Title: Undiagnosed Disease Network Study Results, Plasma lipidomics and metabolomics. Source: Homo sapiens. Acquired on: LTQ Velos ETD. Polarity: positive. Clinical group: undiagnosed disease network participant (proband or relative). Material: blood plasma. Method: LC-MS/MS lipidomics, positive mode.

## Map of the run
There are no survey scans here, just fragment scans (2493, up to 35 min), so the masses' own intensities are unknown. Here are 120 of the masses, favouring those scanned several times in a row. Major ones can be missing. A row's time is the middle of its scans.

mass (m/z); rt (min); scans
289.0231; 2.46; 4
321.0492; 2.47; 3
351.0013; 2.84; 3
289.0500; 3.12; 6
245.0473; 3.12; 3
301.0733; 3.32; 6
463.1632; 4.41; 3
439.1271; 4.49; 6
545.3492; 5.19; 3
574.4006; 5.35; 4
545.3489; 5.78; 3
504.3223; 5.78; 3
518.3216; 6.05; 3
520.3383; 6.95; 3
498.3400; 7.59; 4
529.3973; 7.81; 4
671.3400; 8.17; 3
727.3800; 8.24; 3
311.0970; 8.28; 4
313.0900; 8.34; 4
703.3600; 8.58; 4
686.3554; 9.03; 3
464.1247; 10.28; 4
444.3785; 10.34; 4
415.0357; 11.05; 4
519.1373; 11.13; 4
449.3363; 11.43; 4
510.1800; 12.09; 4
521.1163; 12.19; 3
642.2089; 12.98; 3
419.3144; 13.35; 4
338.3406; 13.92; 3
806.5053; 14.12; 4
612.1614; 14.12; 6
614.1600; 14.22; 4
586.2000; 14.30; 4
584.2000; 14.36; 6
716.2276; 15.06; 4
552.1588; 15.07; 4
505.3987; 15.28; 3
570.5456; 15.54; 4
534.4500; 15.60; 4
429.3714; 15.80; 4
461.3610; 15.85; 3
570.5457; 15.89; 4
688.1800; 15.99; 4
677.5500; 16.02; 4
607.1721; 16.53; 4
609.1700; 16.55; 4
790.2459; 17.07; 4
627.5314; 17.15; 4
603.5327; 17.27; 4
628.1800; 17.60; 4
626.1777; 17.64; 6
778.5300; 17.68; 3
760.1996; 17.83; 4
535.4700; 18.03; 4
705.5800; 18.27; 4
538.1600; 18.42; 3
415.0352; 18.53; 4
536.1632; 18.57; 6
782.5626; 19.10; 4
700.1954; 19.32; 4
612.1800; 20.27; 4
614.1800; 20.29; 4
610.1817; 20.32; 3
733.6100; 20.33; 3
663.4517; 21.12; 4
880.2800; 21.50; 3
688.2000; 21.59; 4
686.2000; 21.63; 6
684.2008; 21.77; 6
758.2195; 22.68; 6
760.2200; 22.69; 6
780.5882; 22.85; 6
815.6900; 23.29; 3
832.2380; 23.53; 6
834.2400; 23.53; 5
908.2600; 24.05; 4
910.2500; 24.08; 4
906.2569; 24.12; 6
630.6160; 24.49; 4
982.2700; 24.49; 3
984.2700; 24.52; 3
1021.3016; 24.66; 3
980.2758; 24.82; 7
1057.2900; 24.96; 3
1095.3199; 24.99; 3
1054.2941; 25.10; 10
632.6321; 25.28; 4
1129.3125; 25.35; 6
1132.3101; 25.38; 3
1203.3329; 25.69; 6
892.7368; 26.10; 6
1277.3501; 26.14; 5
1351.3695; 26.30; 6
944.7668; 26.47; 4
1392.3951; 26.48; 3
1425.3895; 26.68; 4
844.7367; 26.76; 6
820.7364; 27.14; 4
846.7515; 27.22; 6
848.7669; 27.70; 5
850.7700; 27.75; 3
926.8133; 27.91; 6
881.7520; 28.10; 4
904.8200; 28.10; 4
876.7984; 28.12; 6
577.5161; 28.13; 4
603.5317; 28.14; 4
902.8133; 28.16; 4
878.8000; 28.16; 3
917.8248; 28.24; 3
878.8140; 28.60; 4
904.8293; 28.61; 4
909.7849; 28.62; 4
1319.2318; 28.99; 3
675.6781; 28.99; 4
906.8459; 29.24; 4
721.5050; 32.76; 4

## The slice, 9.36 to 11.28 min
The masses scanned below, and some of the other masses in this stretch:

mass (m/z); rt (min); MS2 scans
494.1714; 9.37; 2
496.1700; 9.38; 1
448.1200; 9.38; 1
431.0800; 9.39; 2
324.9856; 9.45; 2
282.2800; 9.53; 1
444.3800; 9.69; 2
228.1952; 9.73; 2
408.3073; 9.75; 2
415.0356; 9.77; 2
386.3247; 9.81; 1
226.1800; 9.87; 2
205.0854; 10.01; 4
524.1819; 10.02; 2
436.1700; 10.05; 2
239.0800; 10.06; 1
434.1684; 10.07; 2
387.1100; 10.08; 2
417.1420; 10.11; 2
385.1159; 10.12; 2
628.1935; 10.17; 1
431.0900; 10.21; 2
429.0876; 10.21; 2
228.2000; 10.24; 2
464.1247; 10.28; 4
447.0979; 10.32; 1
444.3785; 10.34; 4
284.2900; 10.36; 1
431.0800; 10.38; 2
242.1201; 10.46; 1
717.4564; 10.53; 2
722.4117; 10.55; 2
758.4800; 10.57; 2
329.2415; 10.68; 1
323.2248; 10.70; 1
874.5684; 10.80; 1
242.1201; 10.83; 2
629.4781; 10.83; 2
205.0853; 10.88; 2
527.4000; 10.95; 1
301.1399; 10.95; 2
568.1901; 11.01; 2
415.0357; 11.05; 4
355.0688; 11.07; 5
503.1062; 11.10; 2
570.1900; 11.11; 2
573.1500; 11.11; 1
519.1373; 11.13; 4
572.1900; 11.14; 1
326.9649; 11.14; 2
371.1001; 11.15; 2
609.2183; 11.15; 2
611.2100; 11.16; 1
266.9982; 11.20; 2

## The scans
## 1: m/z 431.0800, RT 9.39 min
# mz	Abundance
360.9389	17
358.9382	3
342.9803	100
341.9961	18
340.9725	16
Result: Likely inorganic or metal-containing ion.

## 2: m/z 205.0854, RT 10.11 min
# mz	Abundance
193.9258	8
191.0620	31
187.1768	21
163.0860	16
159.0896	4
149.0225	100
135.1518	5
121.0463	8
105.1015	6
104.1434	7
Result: Best ion formula, uncertain: C12H13O3+.
Peak assignments:
- 149.0225 = C8H5O3+ (C4H8 lost)

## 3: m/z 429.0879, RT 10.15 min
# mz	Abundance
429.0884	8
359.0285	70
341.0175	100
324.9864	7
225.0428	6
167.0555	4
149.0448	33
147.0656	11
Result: Likely siloxane background ion.

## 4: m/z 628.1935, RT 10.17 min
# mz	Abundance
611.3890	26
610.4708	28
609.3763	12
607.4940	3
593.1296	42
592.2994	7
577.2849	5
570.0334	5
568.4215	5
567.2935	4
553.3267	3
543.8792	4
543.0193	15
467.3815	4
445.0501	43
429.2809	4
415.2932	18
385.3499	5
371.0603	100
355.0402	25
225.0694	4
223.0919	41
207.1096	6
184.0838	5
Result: Likely siloxane background ion. This scan alone may not settle the call.

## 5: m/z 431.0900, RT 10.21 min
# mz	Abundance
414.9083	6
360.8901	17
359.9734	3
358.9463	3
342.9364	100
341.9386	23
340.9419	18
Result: Likely inorganic or metal-containing ion.

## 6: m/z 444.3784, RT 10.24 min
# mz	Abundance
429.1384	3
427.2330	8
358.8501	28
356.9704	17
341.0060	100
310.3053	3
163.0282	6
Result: Likely siloxane background ion. This scan alone may not settle the call.

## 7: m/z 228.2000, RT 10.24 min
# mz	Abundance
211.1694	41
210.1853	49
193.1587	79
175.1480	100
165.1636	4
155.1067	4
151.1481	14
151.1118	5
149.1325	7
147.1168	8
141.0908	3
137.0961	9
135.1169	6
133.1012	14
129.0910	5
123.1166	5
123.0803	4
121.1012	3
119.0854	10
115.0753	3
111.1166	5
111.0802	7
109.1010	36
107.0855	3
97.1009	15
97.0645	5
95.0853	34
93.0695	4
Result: No annotation.

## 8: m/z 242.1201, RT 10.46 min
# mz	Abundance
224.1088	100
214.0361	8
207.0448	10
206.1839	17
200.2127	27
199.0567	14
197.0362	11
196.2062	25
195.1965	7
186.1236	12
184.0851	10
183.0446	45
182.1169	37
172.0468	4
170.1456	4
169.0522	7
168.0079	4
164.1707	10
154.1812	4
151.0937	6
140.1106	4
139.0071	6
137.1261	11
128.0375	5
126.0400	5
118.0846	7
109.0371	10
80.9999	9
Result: Best ion formula, uncertain: C12H20NO2S+. Some main peaks are unassigned, so the spectrum may be mixed.

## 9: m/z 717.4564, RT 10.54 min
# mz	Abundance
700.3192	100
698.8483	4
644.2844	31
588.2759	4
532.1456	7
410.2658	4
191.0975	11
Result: Best ion formula, uncertain: C42H61N4O6+. This scan alone may not settle the call. Some main peaks are unassigned, so the spectrum may be mixed.

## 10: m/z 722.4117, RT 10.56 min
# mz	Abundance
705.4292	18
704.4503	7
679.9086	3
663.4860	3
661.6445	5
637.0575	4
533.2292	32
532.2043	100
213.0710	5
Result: Best ion formula, uncertain: C42H57N3NaO6+. This scan alone may not settle the call.

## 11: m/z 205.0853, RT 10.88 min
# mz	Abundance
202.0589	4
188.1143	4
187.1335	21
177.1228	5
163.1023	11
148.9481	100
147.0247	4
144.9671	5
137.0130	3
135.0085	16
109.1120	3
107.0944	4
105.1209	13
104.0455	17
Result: Best ion formula, uncertain: C12H13O3+. This scan alone may not settle the call. Some main peaks are unassigned, so the spectrum may be mixed.

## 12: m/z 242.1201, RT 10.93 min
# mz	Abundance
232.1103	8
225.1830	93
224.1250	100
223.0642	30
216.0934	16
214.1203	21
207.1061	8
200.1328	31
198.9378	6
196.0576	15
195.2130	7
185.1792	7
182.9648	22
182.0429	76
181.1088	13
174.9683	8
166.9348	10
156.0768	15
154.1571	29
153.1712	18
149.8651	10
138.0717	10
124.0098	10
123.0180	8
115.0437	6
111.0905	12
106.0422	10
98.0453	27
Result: Best ion formula, uncertain: C12H20NO2S+. This scan alone may not settle the call. Some main peaks are unassigned, so the spectrum may be mixed.

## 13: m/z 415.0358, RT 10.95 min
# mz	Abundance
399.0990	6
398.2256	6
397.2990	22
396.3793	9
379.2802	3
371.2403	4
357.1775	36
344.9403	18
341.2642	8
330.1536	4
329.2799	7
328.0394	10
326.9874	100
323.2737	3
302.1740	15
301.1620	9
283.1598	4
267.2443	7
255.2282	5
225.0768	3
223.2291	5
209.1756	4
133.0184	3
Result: Likely inorganic or metal-containing ion. This scan alone may not settle the call.

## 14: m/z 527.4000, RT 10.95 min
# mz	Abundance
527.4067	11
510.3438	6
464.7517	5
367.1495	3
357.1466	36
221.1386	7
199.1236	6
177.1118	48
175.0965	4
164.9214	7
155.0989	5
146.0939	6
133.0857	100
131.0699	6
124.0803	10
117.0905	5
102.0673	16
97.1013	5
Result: Fragments with one fitting formula: 133.0857 C6H13O3+, 131.0699 C6H11O3+, 117.0905 C6H13O2+, 97.1013 C7H13+. Commonly read as 133.0857 (polyethylene glycol unit), though other structures fit.

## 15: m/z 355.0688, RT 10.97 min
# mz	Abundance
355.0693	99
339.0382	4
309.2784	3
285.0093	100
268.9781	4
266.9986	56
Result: Likely siloxane background ion.

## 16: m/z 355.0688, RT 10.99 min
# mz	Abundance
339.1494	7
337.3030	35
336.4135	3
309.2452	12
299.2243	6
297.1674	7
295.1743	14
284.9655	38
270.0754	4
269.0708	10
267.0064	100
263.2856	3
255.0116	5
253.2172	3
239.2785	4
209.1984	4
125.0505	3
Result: Likely siloxane background ion. This scan alone may not settle the call.

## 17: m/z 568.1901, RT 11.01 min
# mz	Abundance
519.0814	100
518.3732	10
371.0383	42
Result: Likely siloxane background ion. This scan alone may not settle the call.

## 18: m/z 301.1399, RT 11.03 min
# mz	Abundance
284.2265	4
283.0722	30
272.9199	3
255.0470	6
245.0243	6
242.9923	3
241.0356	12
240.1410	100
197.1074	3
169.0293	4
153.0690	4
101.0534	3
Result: Composition C16H22NaO4+; not identified further. Another ion of the same compound would help confirm this.

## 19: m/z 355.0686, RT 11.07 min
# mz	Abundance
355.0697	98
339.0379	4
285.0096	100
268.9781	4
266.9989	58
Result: Likely siloxane background ion.

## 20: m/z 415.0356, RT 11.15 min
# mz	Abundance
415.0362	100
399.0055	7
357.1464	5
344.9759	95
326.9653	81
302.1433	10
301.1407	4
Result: Likely inorganic or metal-containing ion.

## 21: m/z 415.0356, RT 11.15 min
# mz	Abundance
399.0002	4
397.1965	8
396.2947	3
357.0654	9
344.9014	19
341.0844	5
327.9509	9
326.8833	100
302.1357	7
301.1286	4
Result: Likely inorganic or metal-containing ion. This scan alone may not settle the call.

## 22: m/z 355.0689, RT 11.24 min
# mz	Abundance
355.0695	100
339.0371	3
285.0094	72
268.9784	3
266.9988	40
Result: Likely siloxane background ion.

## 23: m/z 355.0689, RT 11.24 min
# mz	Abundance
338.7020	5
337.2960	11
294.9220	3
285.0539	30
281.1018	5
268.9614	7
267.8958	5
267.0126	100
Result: Likely siloxane background ion. This scan alone may not settle the call.

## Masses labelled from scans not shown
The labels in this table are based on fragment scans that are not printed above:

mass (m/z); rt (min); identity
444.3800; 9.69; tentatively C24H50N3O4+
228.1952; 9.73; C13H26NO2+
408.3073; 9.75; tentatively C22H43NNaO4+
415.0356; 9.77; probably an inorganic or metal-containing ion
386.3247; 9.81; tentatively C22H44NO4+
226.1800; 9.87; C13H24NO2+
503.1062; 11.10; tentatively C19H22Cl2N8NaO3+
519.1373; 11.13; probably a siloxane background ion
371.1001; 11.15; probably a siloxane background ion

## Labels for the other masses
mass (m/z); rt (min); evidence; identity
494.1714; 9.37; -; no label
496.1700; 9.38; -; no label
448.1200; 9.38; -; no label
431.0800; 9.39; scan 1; probably an inorganic or metal-containing ion
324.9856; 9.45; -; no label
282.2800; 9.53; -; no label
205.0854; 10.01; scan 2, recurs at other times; tentatively C12H13O3+ (perhaps background, or a peak's tail)
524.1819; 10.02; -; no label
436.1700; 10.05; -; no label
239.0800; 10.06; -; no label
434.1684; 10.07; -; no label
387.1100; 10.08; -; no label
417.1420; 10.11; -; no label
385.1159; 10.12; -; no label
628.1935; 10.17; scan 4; probably a siloxane background ion
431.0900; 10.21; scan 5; probably an inorganic or metal-containing ion
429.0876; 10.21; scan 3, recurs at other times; probably a siloxane background ion (perhaps background, or a peak's tail)
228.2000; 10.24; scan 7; no label
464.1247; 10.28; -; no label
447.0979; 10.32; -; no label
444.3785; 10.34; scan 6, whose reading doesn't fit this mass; no label
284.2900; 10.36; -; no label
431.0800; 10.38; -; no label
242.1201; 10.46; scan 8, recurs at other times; tentatively C12H20NO2S+ (the spectrum may be mixed) (perhaps background, or a peak's tail)
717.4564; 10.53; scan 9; tentatively C42H61N4O6+ (the spectrum may be mixed)
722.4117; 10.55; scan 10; tentatively C42H57N3NaO6+
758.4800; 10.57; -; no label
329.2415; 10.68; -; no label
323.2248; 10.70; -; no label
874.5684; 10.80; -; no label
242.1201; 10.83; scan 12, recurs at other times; tentatively C12H20NO2S+ (the spectrum may be mixed) (perhaps background, or a peak's tail)
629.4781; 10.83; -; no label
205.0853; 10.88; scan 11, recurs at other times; tentatively C12H13O3+ (the spectrum may be mixed) (perhaps background, or a peak's tail)
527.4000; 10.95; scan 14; no label
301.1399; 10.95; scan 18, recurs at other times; probably C16H22NaO4+ (perhaps background, or a peak's tail)
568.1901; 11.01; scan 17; probably a siloxane background ion
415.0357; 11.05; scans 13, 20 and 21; probably an inorganic or metal-containing ion
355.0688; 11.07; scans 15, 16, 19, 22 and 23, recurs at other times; probably a siloxane background ion (perhaps background, or a peak's tail)
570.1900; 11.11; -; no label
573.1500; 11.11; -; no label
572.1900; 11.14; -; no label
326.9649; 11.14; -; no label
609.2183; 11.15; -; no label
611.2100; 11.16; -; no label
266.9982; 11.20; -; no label